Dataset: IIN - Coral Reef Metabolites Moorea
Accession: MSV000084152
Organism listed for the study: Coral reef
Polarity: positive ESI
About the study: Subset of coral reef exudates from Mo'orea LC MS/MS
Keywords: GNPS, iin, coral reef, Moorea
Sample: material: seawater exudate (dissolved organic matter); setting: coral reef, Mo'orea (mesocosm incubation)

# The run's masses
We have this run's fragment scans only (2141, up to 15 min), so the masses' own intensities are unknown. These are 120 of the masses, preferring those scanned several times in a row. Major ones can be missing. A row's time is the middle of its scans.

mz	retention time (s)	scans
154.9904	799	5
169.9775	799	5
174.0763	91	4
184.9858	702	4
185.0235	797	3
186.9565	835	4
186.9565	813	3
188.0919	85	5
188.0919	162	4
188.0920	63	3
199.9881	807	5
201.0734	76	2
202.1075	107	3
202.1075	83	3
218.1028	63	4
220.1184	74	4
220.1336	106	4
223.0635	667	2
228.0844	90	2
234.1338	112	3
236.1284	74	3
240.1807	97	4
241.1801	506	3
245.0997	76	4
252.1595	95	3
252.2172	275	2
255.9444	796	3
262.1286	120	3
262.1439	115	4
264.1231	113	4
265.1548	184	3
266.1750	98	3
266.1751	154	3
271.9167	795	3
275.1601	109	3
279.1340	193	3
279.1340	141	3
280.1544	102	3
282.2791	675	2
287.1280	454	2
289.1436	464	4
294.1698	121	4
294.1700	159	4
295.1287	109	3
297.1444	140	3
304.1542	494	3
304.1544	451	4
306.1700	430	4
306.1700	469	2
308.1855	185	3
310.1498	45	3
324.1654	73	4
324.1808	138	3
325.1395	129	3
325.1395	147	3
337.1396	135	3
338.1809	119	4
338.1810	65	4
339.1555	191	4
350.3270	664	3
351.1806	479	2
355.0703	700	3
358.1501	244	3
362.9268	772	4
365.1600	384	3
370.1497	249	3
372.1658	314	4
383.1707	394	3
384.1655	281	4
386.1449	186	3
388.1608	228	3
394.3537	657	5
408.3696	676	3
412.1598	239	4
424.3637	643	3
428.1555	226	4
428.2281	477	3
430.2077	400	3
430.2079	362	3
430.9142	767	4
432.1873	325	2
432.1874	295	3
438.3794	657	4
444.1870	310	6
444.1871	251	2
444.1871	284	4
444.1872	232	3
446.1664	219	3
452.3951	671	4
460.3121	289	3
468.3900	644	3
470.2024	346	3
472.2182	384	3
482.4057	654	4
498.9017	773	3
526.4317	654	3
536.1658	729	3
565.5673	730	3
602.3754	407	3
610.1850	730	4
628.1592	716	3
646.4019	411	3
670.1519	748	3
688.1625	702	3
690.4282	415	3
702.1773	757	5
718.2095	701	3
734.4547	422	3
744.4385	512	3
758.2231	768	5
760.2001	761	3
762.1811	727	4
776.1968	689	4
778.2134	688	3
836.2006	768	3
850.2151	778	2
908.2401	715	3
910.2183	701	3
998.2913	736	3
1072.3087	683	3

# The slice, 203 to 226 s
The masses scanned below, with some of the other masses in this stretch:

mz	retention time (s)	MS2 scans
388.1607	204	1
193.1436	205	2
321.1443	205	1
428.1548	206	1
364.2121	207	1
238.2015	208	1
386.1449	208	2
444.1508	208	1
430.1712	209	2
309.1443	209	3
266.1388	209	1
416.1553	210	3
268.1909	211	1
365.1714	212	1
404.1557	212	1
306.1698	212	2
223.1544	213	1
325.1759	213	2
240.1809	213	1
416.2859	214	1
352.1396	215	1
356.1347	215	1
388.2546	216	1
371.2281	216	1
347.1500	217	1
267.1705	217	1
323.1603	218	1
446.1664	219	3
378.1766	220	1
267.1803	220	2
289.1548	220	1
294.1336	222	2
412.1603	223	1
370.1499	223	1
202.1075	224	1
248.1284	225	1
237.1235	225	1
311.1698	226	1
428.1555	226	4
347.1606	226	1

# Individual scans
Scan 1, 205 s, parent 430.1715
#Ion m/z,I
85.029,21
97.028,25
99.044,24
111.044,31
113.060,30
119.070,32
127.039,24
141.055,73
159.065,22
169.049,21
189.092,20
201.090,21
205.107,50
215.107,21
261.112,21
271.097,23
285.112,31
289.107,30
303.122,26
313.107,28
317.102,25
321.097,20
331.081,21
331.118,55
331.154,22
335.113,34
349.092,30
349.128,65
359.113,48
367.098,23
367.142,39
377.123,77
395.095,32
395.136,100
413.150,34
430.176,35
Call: Ion C19H28NO10+, likely [M+NH4]+ of C19H24O10; structure open. Confidence 0.96.
Annotated peaks:
- 430.176 = C19H28NO10+ precursor
- 377.123 = C19H21O8+ loss of 2 H2O + NH3
- 359.113 = C19H19O7+
- 349.128 = C18H21O7+
- 349.092 = C17H17O8+
- 335.113 = C17H19O7+
- 331.118 = C18H19O6+
- 331.081 = C17H15O7+
- 321.097 = C16H17O7+
- 317.102 = C17H17O6+
- 313.107 = C18H17O5+
- 289.107 = C16H17O5+
- 285.112 = C17H17O4+
- 271.097 = C16H15O4+
- 261.112 = C15H17O4+
- 215.107 = C14H15O2+
- 205.107 = C9H17O5+
- 189.092 = C12H13O2+
- 169.049 = C8H9O4+
- 159.065 = C7H11O4+
- 141.055 = C7H9O3+
- 127.039 = C6H7O3+
- 119.070 = C5H11O3+
- 113.060 = C6H9O2+
- 111.044 = C6H7O2+
- 99.044 = C5H7O2+
- 97.028 = C5H5O2+
- 85.029 = C4H5O2+

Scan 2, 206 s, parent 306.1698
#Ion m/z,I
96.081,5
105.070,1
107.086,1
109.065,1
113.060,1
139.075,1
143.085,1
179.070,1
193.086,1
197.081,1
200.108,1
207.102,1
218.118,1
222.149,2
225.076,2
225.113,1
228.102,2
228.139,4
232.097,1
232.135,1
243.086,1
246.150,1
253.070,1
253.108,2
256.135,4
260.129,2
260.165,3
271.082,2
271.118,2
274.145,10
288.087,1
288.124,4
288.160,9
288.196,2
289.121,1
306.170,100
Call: Ion C17H24NO4+, likely [M+H]+ of C17H23NO4; structure open. Confidence 0.86.
Annotated peaks:
- 306.170 = C17H24NO4+ precursor
- 288.160 = C17H22NO3+ loss of H2O
- 260.165 = C16H22NO2+ loss of CH2O2
- 260.129 = C15H18NO3+ loss of C2H6O
- 232.097 = C13H14NO3+ loss of C4H10O
- 228.139 = C15H18NO+ loss of C2H6O3
- 228.102 = C14H14NO2+
- 225.113 = C12H17O4+ loss of C5H7N
- 222.149 = C13H20NO2+ loss of C4H4O2
- 218.118 = C13H16NO2+ loss of C4H8O2
- 207.102 = C12H15O3+ loss of C5H9NO
- 200.108 = C13H14NO+
- 197.081 = C10H13O4+
- 193.086 = C11H13O3+
- 179.070 = C10H11O3+
- 143.085 = C11H11+
- 139.075 = C8H11O2+
- 113.060 = C6H9O2+
- 109.065 = C7H9O+
- 107.086 = C8H11+
- 105.070 = C8H9+
- 96.081 = C6H10N+

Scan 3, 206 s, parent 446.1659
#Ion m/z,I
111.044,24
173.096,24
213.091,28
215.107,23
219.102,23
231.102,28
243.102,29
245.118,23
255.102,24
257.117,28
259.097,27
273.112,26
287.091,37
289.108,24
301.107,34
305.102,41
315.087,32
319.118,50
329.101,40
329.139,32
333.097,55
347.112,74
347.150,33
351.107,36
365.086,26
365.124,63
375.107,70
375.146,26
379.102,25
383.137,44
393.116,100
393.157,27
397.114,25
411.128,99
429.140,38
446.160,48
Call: Ion C19H28NO11+, likely [M+NH4]+ of C19H24O11; structure open. Confidence 0.88.
Annotated peaks:
- 429.140 = C19H25O11+ loss of NH3
- 411.128 = C19H23O10+ loss of H2O + NH3
- 397.114 = C18H21O10+
- 379.102 = C18H19O9+
- 375.107 = C19H19O8+
- 365.124 = C18H21O8+
- 351.107 = C17H19O8+
- 347.112 = C18H19O7+
- 333.097 = C17H17O7+
- 329.101 = C18H17O6+
- 319.118 = C17H19O6+
- 315.087 = C17H15O6+
- 305.102 = C16H17O6+
- 301.107 = C17H17O5+
- 289.108 = C16H17O5+
- 287.091 = C16H15O5+
- 273.112 = C16H17O4+
- 257.117 = C16H17O3+
- 255.102 = C16H15O3+
- 245.118 = C15H17O3+
- 243.102 = C15H15O3+
- 231.102 = C14H15O3+
- 219.102 = C13H15O3+
- 215.107 = C14H15O2+
- 213.091 = C14H13O2+
- 173.096 = C12H13O+
- 111.044 = C6H7O2+

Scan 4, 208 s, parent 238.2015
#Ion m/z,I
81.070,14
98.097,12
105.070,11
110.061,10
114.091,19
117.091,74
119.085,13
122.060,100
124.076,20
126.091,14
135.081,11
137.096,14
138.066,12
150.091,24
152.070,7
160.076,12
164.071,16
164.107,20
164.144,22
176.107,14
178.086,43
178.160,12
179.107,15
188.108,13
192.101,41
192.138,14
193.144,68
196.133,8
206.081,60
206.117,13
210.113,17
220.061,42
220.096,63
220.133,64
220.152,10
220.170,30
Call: Tentative composition C11H28NO4+. The call may need more than this one scan.

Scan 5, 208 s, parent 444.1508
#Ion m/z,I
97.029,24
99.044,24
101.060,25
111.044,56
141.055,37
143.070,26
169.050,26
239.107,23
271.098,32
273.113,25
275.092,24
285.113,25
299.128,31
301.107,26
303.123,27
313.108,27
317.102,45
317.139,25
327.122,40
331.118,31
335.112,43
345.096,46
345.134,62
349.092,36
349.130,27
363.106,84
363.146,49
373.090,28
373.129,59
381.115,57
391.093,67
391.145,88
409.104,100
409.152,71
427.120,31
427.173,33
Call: Ion C19H26NO11+, likely [M+NH4]+ of C19H22O11; structure open. Confidence 0.93.
Annotated peaks:
- 349.092 = C17H17O8+
- 345.096 = C18H17O7+
- 335.112 = C17H19O7+
- 331.118 = C18H19O6+
- 317.139 = C18H21O5+
- 317.102 = C17H17O6+
- 313.108 = C18H17O5+
- 303.123 = C17H19O5+
- 301.107 = C17H17O5+
- 299.128 = C18H19O4+
- 285.113 = C17H17O4+
- 275.092 = C15H15O5+
- 273.113 = C16H17O4+
- 271.098 = C16H15O4+
- 239.107 = C16H15O2+
- 169.050 = C8H9O4+
- 143.070 = C7H11O3+
- 141.055 = C7H9O3+
- 111.044 = C6H7O2+
- 101.060 = C5H9O2+
- 99.044 = C5H7O2+
- 97.029 = C5H5O2+

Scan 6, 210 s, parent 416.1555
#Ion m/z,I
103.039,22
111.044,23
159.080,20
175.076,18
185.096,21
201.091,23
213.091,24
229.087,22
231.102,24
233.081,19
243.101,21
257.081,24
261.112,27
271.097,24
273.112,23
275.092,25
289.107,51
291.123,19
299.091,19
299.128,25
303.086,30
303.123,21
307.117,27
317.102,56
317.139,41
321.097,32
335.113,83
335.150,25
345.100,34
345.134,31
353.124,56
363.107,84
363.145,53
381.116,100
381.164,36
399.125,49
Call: Ion C18H26NO10+, likely [M+NH4]+ of C18H22O10; structure open. Confidence 0.96.
Annotated peaks:
- 363.107 = C18H19O8+ loss of 2 H2O + NH3
- 353.124 = C17H21O8+ loss of CH5NO2
- 335.113 = C17H19O7+
- 321.097 = C16H17O7+
- 317.102 = C17H17O6+
- 307.117 = C16H19O6+
- 303.123 = C17H19O5+
- 303.086 = C16H15O6+
- 299.091 = C17H15O5+
- 291.123 = C16H19O5+
- 289.107 = C16H17O5+
- 275.092 = C15H15O5+
- 273.112 = C16H17O4+
- 271.097 = C16H15O4+
- 261.112 = C15H17O4+
- 257.081 = C15H13O4+
- 243.101 = C15H15O3+
- 233.081 = C13H13O4+
- 231.102 = C14H15O3+
- 213.091 = C14H13O2+
- 201.091 = C13H13O2+
- 185.096 = C13H13O+
- 175.076 = C11H11O2+
- 159.080 = C11H11O+
- 111.044 = C6H7O2+
- 103.039 = C4H7O3+

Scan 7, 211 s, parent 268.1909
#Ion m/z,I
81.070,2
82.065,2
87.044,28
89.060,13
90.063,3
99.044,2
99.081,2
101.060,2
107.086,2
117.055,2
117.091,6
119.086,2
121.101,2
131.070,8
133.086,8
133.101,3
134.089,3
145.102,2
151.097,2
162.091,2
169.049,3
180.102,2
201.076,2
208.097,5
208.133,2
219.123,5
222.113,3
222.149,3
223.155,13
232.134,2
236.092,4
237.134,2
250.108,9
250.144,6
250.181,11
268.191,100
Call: Ion C15H26NO3+, likely [M+H]+ of C15H25NO3; structure open. Confidence 0.78.
Annotated peaks:
- 268.191 = C15H26NO3+ precursor
- 250.181 = C15H24NO2+ loss of H2O
- 222.149 = C13H20NO2+ loss of C2H6O
- 208.133 = C12H18NO2+ loss of C3H8O
- 180.102 = C10H14NO2+ loss of C5H12O
- 145.102 = C11H13+
- 133.101 = C10H13+
- 131.070 = C6H11O3+
- 121.101 = C9H13+
- 119.086 = C9H11+
- 117.091 = C6H13O2+
- 117.055 = C5H9O3+
- 107.086 = C8H11+
- 101.060 = C5H9O2+
- 99.081 = C6H11O+
- 99.044 = C5H7O2+
- 87.044 = C4H7O2+
- 82.065 = C5H8N+
- 81.070 = C6H9+

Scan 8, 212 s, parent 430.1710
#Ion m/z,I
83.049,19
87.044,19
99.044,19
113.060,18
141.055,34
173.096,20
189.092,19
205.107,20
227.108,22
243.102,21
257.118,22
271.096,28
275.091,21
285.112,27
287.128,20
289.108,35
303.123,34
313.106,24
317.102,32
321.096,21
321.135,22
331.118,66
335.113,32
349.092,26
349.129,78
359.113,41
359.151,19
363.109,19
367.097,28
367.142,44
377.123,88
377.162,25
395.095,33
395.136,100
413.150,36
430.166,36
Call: Ion C19H28NO10+, likely [M+NH4]+ of C19H24O10; structure open. Confidence 0.95.
Annotated peaks:
- 377.123 = C19H21O8+ loss of 2 H2O + NH3
- 363.109 = C18H19O8+
- 359.113 = C19H19O7+
- 349.129 = C18H21O7+
- 349.092 = C17H17O8+
- 335.113 = C17H19O7+
- 331.118 = C18H19O6+
- 321.135 = C17H21O6+
- 317.102 = C17H17O6+
- 313.106 = C18H17O5+
- 303.123 = C17H19O5+
- 289.108 = C16H17O5+
- 287.128 = C17H19O4+
- 285.112 = C17H17O4+
- 271.096 = C16H15O4+
- 257.118 = C16H17O3+
- 227.108 = C15H15O2+
- 205.107 = C9H17O5+
- 189.092 = C12H13O2+
- 173.096 = C12H13O+
- 141.055 = C7H9O3+
- 113.060 = C6H9O2+
- 99.044 = C5H7O2+
- 87.044 = C4H7O2+
- 83.049 = C5H7O+

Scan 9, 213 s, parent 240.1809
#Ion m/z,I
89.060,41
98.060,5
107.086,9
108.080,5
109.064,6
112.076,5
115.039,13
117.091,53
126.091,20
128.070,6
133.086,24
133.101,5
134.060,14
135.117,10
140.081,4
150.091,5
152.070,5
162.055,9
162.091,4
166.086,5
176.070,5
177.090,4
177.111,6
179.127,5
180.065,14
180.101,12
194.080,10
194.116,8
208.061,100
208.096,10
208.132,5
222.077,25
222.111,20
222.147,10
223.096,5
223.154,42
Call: The ion is C10H26NO5+. This ion alone may not settle the call.

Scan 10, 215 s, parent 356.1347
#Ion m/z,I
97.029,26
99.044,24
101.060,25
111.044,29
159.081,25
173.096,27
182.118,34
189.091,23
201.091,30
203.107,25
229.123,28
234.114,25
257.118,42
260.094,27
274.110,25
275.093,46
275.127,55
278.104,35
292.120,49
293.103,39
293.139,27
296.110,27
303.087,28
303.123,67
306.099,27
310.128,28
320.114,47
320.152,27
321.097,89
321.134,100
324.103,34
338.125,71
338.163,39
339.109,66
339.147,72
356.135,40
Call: Tentative composition C16H22NO8+. This scan alone may not settle the call. Confidence 0.76.
Annotated peaks:
- 356.135 = C16H22NO8+ precursor
- 339.109 = C16H19O8+ loss of NH3
- 338.125 = C16H20NO7+ loss of H2O
- 321.097 = C16H17O7+ loss of H2O + NH3
- 320.114 = C16H18NO6+ loss of 2 H2O
- 303.087 = C16H15O6+ loss of 2 H2O + NH3
- 293.103 = C15H17O6+ loss of CH5NO2
- 234.114 = C13H16NO3+
- 229.123 = C15H17O2+
- 203.107 = C13H15O2+
- 201.091 = C13H13O2+
- 189.091 = C12H13O2+
- 182.118 = C10H16NO2+
- 173.096 = C12H13O+
- 159.081 = C11H11O+
- 111.044 = C6H7O2+
- 101.060 = C5H9O2+
- 99.044 = C5H7O2+
- 97.029 = C5H5O2+

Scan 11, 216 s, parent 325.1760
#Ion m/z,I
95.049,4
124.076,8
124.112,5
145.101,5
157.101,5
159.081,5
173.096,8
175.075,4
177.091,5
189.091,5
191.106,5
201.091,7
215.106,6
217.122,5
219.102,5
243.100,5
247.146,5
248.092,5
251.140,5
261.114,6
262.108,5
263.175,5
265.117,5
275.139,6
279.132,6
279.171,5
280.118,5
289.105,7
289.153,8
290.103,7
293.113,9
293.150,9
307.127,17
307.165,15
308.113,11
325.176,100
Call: Tentative composition C16H25N2O5+. This scan alone may not settle the call. Confidence 0.89.
Annotated peaks:
- 325.176 = C16H25N2O5+ precursor
- 307.165 = C16H23N2O4+ loss of H2O
- 293.150 = C15H21N2O4+ loss of CH4O
- 280.118 = C14H18NO5+ loss of C2H7N
- 279.171 = C15H23N2O3+ loss of CH2O2
- 275.139 = C15H19N2O3+
- 263.175 = C15H23N2O2+ loss of CH2O3
- 262.108 = C14H16NO4+
- 251.140 = C13H19N2O3+ loss of C3H6O2
- 248.092 = C13H14NO4+
- 219.102 = C13H15O3+
- 217.122 = C14H17O2+
- 215.106 = C14H15O2+
- 201.091 = C13H13O2+
- 191.106 = C12H15O2+
- 189.091 = C12H13O2+
- 177.091 = C11H13O2+
- 175.075 = C11H11O2+
- 173.096 = C12H13O+
- 159.081 = C11H11O+
- 157.101 = C12H13+
- 145.101 = C11H13+
- 124.112 = C8H14N+
- 124.076 = C7H10NO+
- 95.049 = C6H7O+

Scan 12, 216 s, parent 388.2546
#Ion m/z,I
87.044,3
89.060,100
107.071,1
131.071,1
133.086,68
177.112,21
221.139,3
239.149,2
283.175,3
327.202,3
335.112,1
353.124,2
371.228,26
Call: C16H34O9, seen as [M+NH4]+; assigned to Octaethylene glycol, OCCOCCOCCOCCOCCOCCOCCOCCO. Confidence 0.91. Likely class: Organooxygen compounds.
Candidates for C16H34O9 [M+NH4]+, with the chance of each:
- Octaethylene glycol, OCCOCCOCCOCCOCCOCCOCCOCCO 91%
- something else 9%
Annotated peaks:
- 371.228 = C16H35O9+ loss of NH3
- 177.112 = C8H17O4+ (*CCOCCOCCOCCO)
- 133.086 = C6H13O3+ (*CCOCCOCCO)
- 89.060 = C4H9O2+ (*CCOCCO)

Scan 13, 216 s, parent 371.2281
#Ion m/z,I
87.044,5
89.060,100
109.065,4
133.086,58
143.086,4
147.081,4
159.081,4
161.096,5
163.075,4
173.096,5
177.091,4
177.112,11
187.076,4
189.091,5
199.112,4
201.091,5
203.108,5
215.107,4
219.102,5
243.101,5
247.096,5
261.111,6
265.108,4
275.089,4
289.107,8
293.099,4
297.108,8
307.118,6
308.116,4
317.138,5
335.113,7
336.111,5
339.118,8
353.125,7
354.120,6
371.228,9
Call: Comes out with scan 12, and together they fit one molecule, C16H34O9, as [M+NH4]+ there and [M+H]+ here. Tentatively Octaethylene glycol, OCCOCCOCCOCCOCCOCCOCCOCCO (C16H34O9, [M+H]+). Confidence 0.63.
Candidates for C16H34O9 [M+H]+, with the chance of each:
- Octaethylene glycol, OCCOCCOCCOCCOCCOCCOCCOCCO 63%
- something else 37%
Annotated peaks:
- 371.228 = C16H35O9+ precursor
- 201.091 = C13H13O2+
- 189.091 = C12H13O2+
- 177.112 = C8H17O4+
- 177.091 = C11H13O2+
- 173.096 = C12H13O+
- 161.096 = C11H13O+
- 159.081 = C11H11O+
- 133.086 = C6H13O3+
- 89.060 = C4H9O2+
- 87.044 = C4H7O2+

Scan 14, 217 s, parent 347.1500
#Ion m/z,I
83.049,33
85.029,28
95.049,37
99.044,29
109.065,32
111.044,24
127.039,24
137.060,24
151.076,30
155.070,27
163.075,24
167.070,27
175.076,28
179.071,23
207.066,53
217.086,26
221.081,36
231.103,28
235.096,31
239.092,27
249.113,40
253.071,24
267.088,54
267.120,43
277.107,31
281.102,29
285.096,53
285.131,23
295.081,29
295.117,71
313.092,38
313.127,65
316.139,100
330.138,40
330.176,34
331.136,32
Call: Low-mass fragments fit 155.070 C8H11O3+, 151.076 C9H11O2+, 137.060 C8H9O2+, 127.039 C6H7O3+, 111.044 C6H7O2+, 109.065 C7H9O+, 99.044 C5H7O2+, 95.049 C6H7O+, 85.029 C4H5O2+, 83.049 C5H7O+. Formula: undetermined. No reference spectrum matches.

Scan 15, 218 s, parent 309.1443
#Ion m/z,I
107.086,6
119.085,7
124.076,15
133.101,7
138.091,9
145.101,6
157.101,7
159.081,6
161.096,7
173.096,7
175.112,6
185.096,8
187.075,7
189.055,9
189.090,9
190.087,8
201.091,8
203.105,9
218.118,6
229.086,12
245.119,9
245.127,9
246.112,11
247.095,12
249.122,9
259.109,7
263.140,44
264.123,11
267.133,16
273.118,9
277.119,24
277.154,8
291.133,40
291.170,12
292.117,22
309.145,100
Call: Ion C15H21N2O5+, likely [M+H]+ of C15H20N2O5; structure open. Confidence 0.71.
Annotated peaks:
- 309.145 = C15H21N2O5+ precursor
- 277.119 = C14H17N2O4+ loss of CH4O
- 267.133 = C13H19N2O4+ loss of C2H2O
- 264.123 = C14H18NO4+ loss of CH3NO
- 263.140 = C14H19N2O3+ loss of CH2O2
- 246.112 = C14H16NO3+ loss of CH5NO2
- 229.086 = C14H13O3+
- 218.118 = C13H16NO2+ loss of C2H5NO3
- 201.091 = C13H13O2+
- 190.087 = C11H12NO2+
- 189.090 = C12H13O2+
- 189.055 = C11H9O3+
- 187.075 = C12H11O2+
- 185.096 = C13H13O+
- 175.112 = C12H15O+
- 173.096 = C12H13O+
- 161.096 = C11H13O+
- 159.081 = C11H11O+
- 157.101 = C12H13+
- 145.101 = C11H13+
- 138.091 = C8H12NO+
- 133.101 = C10H13+
- 124.076 = C7H10NO+
- 119.085 = C9H11+
- 107.086 = C8H11+

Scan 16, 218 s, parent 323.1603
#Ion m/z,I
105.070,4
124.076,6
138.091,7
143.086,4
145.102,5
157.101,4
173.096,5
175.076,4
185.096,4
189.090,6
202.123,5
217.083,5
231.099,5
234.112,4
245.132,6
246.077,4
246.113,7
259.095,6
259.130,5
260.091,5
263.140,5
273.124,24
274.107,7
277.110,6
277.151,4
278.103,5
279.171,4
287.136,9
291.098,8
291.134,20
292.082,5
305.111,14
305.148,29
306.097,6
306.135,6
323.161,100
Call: The ion is C16H23N2O5+. Confidence 0.98.
Annotated peaks:
- 323.161 = C16H23N2O5+ precursor
- 306.135 = C16H20NO5+ loss of NH3
- 291.134 = C15H19N2O4+ loss of CH4O
- 279.171 = C15H23N2O3+ loss of CO2
- 278.103 = C14H16NO5+ loss of C2H7N
- 274.107 = C15H16NO4+
- 273.124 = C15H17N2O3+
- 259.130 = C11H19N2O5+ loss of C5H4
- 246.113 = C14H16NO3+ loss of C2H7NO2
- 246.077 = C13H12NO4+
- 234.112 = C13H16NO3+ loss of C3H7NO2
- 202.123 = C13H16NO+
- 185.096 = C13H13O+
- 175.076 = C11H11O2+
- 173.096 = C12H13O+
- 157.101 = C12H13+
- 145.102 = C11H13+
- 143.086 = C11H11+
- 138.091 = C8H12NO+
- 124.076 = C7H10NO+
- 105.070 = C8H9+

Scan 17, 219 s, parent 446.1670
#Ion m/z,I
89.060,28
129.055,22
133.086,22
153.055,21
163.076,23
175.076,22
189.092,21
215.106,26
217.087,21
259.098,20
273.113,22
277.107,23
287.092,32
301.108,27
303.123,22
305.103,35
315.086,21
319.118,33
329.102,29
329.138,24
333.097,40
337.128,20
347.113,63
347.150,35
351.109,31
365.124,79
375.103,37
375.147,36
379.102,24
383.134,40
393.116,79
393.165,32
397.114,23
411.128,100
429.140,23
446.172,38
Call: Tentative composition C19H28NO11+. Confidence 0.69.
Annotated peaks:
- 429.140 = C19H25O11+ loss of NH3
- 411.128 = C19H23O10+ loss of H2O + NH3
- 397.114 = C18H21O10+
- 393.165 = C16H27NO10+•
- 383.134 = C18H23O9+ loss of CH5NO2
- 379.102 = C18H19O9+
- 365.124 = C18H21O8+
- 351.109 = C17H19O8+
- 347.113 = C18H19O7+
- 337.128 = C17H21O7+
- 333.097 = C17H17O7+
- 329.102 = C18H17O6+
- 319.118 = C17H19O6+
- 315.086 = C17H15O6+
- 305.103 = C16H17O6+
- 303.123 = C17H19O5+
- 301.108 = C17H17O5+
- 287.092 = C16H15O5+
- 277.107 = C15H17O5+
- 273.113 = C16H17O4+
- 217.087 = C13H13O3+
- 215.106 = C14H15O2+
- 189.092 = C12H13O2+
- 175.076 = C11H11O2+
- 163.076 = C10H11O2+
- 153.055 = C8H9O3+
- 133.086 = C6H13O3+
- 129.055 = C6H9O3+
- 89.060 = C4H9O2+

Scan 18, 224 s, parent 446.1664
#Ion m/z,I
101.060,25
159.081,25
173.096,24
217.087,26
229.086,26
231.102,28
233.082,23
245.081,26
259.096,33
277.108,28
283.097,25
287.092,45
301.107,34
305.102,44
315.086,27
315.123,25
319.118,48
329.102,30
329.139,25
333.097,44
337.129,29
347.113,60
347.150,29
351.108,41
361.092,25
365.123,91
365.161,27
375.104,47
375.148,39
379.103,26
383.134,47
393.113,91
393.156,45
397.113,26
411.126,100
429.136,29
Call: Tentative composition C19H28NO11+. Confidence 0.69.
Annotated peaks:
- 397.113 = C18H21O10+
- 383.134 = C18H23O9+ loss of CH5NO2
- 379.103 = C18H19O9+
- 365.123 = C18H21O8+
- 361.092 = C18H17O8+
- 351.108 = C17H19O8+
- 347.113 = C18H19O7+
- 337.129 = C17H21O7+
- 333.097 = C17H17O7+
- 329.102 = C18H17O6+
- 319.118 = C17H19O6+
- 315.123 = C18H19O5+
- 315.086 = C17H15O6+
- 305.102 = C16H17O6+
- 301.107 = C17H17O5+
- 287.092 = C16H15O5+
- 283.097 = C17H15O4+
- 277.108 = C15H17O5+
- 245.081 = C14H13O4+
- 233.082 = C13H13O4+
- 231.102 = C14H15O3+
- 229.086 = C14H13O3+
- 217.087 = C13H13O3+
- 173.096 = C12H13O+
- 159.081 = C11H11O+
- 101.060 = C5H9O2+

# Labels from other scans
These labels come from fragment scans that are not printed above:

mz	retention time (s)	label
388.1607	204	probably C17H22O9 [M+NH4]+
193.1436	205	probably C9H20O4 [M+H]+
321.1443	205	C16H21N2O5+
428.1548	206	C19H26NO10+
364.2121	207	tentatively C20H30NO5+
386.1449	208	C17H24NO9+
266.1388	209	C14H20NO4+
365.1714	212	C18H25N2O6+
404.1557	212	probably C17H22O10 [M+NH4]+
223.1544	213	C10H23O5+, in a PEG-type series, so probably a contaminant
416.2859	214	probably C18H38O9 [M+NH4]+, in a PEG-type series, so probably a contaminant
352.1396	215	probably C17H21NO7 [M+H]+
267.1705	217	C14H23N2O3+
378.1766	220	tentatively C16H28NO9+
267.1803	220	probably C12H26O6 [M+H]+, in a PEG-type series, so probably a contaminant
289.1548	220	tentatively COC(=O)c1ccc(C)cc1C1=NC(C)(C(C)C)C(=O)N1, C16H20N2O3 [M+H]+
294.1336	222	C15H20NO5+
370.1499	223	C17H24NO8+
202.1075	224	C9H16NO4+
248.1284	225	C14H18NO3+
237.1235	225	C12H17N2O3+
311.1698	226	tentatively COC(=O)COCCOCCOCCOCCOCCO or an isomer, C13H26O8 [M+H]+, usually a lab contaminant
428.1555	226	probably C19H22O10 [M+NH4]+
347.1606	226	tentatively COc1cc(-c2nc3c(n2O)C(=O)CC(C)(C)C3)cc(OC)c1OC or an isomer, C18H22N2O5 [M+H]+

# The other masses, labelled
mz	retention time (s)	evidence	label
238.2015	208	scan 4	tentatively C11H28NO4+
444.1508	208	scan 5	probably C19H22O11 [M+NH4]+
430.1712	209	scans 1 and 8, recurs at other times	probably C19H24O10 [M+NH4]+ (perhaps background, or a peak's tail)
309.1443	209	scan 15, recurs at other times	probably C15H20N2O5 [M+H]+ (perhaps background, or a peak's tail)
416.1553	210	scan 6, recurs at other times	probably C18H22O10 [M+NH4]+ (perhaps background, or a peak's tail)
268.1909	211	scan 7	probably C15H25NO3 [M+H]+
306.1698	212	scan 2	probably C17H23NO4 [M+H]+
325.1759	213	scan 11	tentatively C16H25N2O5+
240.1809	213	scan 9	probably C10H26NO5+
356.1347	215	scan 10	tentatively C16H22NO8+
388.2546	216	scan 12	Octaethylene glycol, C16H34O9 [M+NH4]+, usually a lab contaminant
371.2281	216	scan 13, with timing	probably [M+H]+ of the molecule that gives 388.2546 (Octaethylene glycol), usually a lab contaminant
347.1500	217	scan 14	not assigned
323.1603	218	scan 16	C16H23N2O5+
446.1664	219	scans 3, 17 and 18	probably C19H24O11 [M+NH4]+
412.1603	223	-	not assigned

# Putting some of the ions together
- At 216 s, 2 masses probably come from one molecule, Octaethylene glycol (C16H34O9), usually a lab contaminant: 388.2546 [M+NH4]+ and 371.2281 [M+H]+.